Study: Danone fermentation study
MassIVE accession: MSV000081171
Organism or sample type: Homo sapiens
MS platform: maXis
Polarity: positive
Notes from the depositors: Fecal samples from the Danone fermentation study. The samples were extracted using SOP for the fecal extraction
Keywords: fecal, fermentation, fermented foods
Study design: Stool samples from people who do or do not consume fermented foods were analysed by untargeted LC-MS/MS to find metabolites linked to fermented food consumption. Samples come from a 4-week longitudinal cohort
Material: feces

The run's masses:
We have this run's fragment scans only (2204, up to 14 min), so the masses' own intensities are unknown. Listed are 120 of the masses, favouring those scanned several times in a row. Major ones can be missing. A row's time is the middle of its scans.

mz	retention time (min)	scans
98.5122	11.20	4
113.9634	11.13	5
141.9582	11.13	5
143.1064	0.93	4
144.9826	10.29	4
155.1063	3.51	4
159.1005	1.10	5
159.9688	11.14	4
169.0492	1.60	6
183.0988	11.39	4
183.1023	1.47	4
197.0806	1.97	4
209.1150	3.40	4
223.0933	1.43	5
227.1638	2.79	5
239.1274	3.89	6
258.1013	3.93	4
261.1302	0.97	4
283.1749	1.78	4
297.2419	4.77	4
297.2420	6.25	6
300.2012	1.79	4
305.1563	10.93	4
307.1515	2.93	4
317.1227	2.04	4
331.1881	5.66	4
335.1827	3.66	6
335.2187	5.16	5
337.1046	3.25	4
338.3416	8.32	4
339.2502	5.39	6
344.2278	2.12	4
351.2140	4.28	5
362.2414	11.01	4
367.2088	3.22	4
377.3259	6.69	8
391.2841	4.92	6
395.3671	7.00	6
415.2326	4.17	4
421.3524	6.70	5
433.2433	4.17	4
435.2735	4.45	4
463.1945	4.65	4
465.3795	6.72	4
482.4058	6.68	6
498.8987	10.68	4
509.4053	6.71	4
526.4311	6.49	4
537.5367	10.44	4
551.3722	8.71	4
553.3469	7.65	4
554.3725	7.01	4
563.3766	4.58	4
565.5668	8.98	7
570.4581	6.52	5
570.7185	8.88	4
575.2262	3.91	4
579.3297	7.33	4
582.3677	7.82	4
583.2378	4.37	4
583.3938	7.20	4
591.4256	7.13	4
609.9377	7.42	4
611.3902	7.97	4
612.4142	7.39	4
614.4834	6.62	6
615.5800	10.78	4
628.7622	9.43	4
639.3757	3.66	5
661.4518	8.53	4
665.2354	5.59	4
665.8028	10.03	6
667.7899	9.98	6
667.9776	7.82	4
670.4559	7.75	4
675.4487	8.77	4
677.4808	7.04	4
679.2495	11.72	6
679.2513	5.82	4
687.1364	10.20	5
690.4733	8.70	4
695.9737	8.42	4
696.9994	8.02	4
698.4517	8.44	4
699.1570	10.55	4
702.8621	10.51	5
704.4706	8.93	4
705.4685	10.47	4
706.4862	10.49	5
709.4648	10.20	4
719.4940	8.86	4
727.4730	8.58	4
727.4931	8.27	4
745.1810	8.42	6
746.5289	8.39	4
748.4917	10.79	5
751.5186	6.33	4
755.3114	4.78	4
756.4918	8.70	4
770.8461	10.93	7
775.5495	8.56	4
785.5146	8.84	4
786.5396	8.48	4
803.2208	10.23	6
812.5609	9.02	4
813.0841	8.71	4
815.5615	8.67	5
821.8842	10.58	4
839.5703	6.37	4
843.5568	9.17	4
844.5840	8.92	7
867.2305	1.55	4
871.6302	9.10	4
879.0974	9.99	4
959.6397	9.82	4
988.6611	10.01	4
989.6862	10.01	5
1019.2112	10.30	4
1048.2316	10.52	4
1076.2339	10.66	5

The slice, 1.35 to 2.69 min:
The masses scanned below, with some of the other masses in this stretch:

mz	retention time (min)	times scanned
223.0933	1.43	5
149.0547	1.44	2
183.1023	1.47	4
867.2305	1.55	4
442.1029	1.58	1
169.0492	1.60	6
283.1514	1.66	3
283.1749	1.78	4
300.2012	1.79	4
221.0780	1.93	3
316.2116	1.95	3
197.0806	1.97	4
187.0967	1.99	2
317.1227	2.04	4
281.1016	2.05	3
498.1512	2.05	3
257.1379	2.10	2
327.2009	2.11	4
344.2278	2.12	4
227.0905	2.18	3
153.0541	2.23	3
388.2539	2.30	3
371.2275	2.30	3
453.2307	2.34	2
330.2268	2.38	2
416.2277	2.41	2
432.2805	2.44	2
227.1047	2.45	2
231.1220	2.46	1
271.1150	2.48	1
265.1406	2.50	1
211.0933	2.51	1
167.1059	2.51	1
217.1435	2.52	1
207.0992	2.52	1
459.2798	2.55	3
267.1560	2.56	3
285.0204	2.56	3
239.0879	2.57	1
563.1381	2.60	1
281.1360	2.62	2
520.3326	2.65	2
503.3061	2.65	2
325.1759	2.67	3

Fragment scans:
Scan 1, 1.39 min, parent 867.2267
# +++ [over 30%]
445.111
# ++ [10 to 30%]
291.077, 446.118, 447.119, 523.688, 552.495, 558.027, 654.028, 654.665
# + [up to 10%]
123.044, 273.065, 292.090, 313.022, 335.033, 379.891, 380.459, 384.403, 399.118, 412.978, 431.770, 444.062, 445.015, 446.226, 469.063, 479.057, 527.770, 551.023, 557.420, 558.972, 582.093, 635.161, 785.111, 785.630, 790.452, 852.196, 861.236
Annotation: Tentative composition C40H44NaO20+. A better scan would help confirm this.
Assigned peaks:
  635.161: C29H31O16+
  551.023: C20H16NaO17+
  479.057: C22H16NaO11+
  399.118: C23H20NaO5+
  291.077: C20H12NaO+
  123.044: C7H7O2+

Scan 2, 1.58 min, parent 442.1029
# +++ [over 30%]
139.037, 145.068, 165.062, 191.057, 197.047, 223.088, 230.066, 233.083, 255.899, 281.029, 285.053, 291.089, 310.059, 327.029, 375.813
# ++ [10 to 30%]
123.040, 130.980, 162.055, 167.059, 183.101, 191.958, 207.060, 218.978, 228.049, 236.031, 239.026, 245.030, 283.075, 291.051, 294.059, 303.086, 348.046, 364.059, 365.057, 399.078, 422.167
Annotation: Precursor loses C5H8O4 to 310.059. Formula: undetermined. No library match.

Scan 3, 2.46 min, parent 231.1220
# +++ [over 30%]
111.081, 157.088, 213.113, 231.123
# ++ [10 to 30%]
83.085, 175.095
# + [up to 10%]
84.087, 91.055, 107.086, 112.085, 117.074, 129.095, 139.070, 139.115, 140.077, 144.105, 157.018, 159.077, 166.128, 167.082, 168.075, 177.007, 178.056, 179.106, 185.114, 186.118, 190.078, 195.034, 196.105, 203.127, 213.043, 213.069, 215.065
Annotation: Ion formula C11H19O5+; adduct and structure open.

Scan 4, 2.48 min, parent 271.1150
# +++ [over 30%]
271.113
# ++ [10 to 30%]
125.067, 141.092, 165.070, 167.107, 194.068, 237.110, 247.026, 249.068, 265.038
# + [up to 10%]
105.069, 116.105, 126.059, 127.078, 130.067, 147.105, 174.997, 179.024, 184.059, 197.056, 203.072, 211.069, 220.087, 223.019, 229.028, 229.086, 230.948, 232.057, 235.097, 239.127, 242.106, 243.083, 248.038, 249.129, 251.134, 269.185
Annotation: Precursor loses C2H4 to 243.083. Fragments with one fitting formula: 105.069 C8H9+. Formula: undetermined. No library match.

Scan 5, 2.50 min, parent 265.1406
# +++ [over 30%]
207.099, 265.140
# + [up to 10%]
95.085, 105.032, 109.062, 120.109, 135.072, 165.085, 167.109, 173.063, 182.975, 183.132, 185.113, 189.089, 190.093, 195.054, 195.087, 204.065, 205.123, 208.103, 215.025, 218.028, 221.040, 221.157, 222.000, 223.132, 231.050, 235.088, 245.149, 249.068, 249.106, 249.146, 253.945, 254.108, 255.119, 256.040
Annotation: Tentative composition C13H22NaO4+.
Assigned peaks:
  265.140: precursor
  223.132: C13H19O3+
  207.099: C10H16NaO3+ (loss of C3H6O)
  189.089: C10H14NaO2+ (loss of C3H8O2)
  109.062: C5H10NaO+ (loss of C8H12O3)
  105.032: C5H6NaO+ (loss of C8H16O3)
  95.085: C7H11+ (loss of C6H11NaO4)

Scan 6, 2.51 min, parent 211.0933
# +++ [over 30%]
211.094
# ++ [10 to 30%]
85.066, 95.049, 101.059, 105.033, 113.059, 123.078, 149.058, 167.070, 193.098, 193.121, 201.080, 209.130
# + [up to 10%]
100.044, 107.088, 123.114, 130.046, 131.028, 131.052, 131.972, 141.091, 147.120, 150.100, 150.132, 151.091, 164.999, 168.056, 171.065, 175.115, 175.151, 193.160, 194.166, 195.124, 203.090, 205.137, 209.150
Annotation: Tentative composition C9H16NaO4+. A better scan would help confirm this.

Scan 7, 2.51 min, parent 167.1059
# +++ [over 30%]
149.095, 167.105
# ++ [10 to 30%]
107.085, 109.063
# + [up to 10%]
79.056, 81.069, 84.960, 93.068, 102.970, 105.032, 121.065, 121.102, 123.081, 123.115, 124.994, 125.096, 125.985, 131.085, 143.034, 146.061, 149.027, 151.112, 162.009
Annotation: Ion C10H15O2+, likely [M+H]+ of C10H14O2; structure open. A better scan would help confirm this.
Assigned peaks:
  167.105: precursor
  149.095: C10H13O+ (loss of H2O)
  131.085: C10H11+ (loss of 2 H2O)
  125.096: C8H13O+ (loss of C2H2O)
  123.081: C8H11O+ (loss of C2H4O)
  121.065: C8H9O+ (loss of C2H6O)
  107.085: C8H11+ (loss of C2H4O2)
  105.032: C7H5O+
  81.069: C6H9+ (loss of C4H6O2)
Candidates for C10H14O2 [M+H]+, with the chance of each:
  Camphorquinone, CC12CCC(C(=O)C1=O)C2(C)C, p=0.30
  4-acetyl-3,4-dimethylcyclohex-2-en-1-one, CC(=O)C1(C)CCC(=O)C=C1C, p=0.07
  1,2,6-trimethylcyclohexa-2,5-diene-1-carboxylic acid, CC1=CCC=C(C)C1(C)C(=O)O, p=0.07
  not listed, p=0.56

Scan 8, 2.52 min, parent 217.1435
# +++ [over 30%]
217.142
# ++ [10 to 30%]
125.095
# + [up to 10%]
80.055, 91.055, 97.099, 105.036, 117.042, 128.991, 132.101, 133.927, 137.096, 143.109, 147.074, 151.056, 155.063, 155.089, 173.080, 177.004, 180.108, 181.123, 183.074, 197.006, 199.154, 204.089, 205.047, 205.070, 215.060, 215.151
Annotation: Tentative composition C11H21O4+.

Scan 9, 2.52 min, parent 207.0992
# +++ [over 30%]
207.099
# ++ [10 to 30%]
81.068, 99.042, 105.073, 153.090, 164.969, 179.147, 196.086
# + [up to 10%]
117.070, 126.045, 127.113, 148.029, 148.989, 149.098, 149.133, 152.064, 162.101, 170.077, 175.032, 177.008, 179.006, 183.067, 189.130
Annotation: Tentative composition C10H16NaO3+. Another ion of the same compound would help confirm this.

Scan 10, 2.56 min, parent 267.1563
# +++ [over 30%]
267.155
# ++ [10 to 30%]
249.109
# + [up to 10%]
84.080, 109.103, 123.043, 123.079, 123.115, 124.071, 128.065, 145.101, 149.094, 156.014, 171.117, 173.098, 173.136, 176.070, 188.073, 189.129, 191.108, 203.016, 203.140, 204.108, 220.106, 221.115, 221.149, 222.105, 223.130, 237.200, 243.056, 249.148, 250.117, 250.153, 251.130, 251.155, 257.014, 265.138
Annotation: Precursor loses CH2O2 to 221.149, C2H6O to 221.115, CH2O2 + H2O to 203.140. Fragments with one fitting formula: 84.080 C5H10N+. Formula: undetermined. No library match.

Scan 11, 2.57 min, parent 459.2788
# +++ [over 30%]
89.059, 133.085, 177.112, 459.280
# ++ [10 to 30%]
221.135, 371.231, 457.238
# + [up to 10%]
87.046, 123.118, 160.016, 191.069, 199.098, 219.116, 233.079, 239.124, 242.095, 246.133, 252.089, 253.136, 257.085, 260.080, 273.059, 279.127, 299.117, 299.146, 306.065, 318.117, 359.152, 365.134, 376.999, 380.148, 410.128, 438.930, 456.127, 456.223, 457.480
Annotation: [M+H]+ of C20H42O11, probably decaethylene glycol, OCCOCCOCCOCCOCCOCCOCCOCCOCCOCCO. Likely class: Organooxygen compounds.
Assigned peaks:
  459.280: precursor
  359.152: C13H27O11+ (loss of C7H16)
  257.085: C8H17O9+
  219.116: C17H15+
  191.069: C11H11O3+
  177.112: C8H17O4+
  133.085: C6H13O3+
  89.059: C4H9O2+
Candidates for C20H42O11 [M+H]+, with the chance of each:
  decaethylene glycol, OCCOCCOCCOCCOCCOCCOCCOCCOCCOCCO, p=0.82
  not listed, p=0.18

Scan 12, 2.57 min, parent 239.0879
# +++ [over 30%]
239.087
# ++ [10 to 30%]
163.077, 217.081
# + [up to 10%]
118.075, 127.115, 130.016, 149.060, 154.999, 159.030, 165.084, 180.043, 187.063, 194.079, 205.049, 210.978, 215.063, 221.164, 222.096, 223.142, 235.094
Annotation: Tentative composition C10H16NaO5+. Another ion of the same compound would help confirm this.

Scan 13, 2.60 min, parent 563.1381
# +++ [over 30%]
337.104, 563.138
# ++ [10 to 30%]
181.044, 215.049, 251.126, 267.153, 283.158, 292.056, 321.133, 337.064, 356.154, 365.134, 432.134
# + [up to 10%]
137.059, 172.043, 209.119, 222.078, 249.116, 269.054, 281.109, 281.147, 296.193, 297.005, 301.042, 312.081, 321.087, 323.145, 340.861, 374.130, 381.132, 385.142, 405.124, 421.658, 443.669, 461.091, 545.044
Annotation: Tentative composition C24H28NaO14+. A better scan would help confirm this.

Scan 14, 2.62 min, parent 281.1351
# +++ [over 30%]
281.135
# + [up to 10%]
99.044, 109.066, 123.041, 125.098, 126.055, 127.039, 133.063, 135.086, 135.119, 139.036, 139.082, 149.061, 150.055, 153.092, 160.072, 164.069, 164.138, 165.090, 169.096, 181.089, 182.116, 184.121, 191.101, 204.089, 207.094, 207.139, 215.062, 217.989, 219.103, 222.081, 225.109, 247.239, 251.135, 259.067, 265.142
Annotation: Fragments with one fitting formula: 164.138 C6H18N3O2+. Formula: undetermined. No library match.

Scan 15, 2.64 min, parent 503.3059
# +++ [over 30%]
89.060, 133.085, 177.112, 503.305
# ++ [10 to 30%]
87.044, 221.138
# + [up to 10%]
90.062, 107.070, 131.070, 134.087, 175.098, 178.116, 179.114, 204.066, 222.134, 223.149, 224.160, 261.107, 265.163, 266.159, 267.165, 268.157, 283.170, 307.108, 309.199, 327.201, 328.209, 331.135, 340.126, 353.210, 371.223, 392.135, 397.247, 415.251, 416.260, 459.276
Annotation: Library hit: undecaethylene glycol; C22H46O12; [M+H]+; OCCOCCOCCOCCOCCOCCOCCOCCOCCOCCOCCO. Regioisomers cannot be ruled out by MS2. Class: Organooxygen compounds.
Assigned peaks:
  503.305: precursor
  327.201: C14H31O8+ (loss of C8H16O4)
  265.163: C12H25O6+
  221.138: C10H21O5+
  177.112: C8H17O4+
  133.085: C6H13O3+
  131.070: C6H11O3+
  107.070: C4H11O3+
  89.060: C4H9O2+
  87.044: C4H7O2+

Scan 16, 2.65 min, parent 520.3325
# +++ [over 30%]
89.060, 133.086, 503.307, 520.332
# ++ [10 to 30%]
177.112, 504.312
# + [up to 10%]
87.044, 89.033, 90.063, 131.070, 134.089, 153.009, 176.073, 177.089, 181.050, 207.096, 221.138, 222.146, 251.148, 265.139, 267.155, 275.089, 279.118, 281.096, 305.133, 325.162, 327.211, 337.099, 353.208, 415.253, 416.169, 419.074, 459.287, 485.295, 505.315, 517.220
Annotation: Elutes with scan 15, and together they fit one molecule, C22H46O12, as [M+H]+ there and [M+NH4]+ here. [M+NH4]+ of C22H46O12, probably undecaethylene glycol, OCCOCCOCCOCCOCCOCCOCCOCCOCCOCCOCCO. Likely class: Organooxygen compounds.
Assigned peaks:
  520.332: precursor
  503.307: C22H47O12+ (loss of NH3)
  221.138: C10H21O5+
  177.112: C8H17O4+
  133.086: C6H13O3+
  89.060: C4H9O2+
  87.044: C4H7O2+
Candidates for C22H46O12 [M+NH4]+, with the chance of each:
  undecaethylene glycol, OCCOCCOCCOCCOCCOCCOCCOCCOCCOCCOCCO, p=0.83
  not listed, p=0.17

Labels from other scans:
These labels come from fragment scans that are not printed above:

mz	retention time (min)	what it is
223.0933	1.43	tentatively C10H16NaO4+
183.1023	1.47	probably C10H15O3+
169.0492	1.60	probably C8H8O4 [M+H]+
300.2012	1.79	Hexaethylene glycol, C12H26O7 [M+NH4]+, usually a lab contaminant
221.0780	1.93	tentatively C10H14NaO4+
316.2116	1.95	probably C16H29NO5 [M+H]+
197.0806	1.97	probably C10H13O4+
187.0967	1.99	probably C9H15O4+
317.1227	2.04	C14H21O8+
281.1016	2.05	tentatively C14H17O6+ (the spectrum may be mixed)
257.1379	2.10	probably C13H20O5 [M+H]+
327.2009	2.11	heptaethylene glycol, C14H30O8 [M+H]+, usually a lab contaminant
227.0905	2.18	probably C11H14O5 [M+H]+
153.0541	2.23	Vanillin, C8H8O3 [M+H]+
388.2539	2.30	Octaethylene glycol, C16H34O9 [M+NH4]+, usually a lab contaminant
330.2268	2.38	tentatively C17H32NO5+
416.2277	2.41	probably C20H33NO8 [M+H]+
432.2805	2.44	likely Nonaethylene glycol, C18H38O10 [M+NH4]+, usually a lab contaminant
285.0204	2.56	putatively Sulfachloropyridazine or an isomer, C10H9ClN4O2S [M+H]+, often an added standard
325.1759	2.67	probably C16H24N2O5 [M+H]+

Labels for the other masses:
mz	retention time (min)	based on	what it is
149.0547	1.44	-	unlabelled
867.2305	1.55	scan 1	tentatively C40H44NaO20+
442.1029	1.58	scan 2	unlabelled
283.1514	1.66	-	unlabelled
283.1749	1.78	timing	probably [M+H]+ of the molecule that gives 300.2012 (Hexaethylene glycol), usually a lab contaminant
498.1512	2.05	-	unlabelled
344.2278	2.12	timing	probably [M+NH4]+ of the molecule that gives 327.2009 (heptaethylene glycol), usually a lab contaminant
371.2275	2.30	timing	probably [M+H]+ of the molecule that gives 388.2539 (Octaethylene glycol), usually a lab contaminant
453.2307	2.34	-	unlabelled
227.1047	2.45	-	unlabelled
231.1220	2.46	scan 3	probably C11H19O5+
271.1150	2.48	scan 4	unlabelled
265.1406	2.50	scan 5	tentatively C13H22NaO4+
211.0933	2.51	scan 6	tentatively C9H16NaO4+
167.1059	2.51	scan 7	probably C10H14O2 [M+H]+
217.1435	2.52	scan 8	tentatively C11H21O4+
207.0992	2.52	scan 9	tentatively C10H16NaO3+
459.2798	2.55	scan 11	likely decaethylene glycol, C20H42O11 [M+H]+, usually a lab contaminant
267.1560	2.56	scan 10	unlabelled
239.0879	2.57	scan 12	tentatively C10H16NaO5+
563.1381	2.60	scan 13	tentatively C24H28NaO14+
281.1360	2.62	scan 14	unlabelled
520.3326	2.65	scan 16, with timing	probably [M+NH4]+ of the molecule that gives 503.3061 (putatively undecaethylene glycol), usually a lab contaminant
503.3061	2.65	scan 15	putatively undecaethylene glycol, C22H46O12 [M+H]+, usually a lab contaminant

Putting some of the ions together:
- At 1.79 min, 2 masses probably come from one molecule, Hexaethylene glycol (C12H26O7), usually a lab contaminant: 300.2012 [M+NH4]+ and 283.1749 [M+H]+.
- At 2.11 min, 2 masses probably come from one molecule, heptaethylene glycol (C14H30O8), usually a lab contaminant: 327.2009 [M+H]+ and 344.2278 [M+NH4]+.
- At 2.30 min, 2 masses probably come from one molecule, Octaethylene glycol (C16H34O9), usually a lab contaminant: 388.2539 [M+NH4]+ and 371.2275 [M+H]+.
- At 2.65 min, 2 masses probably come from one molecule, putatively undecaethylene glycol (C22H46O12), usually a lab contaminant: 503.3061 [M+H]+ and 520.3326 [M+NH4]+.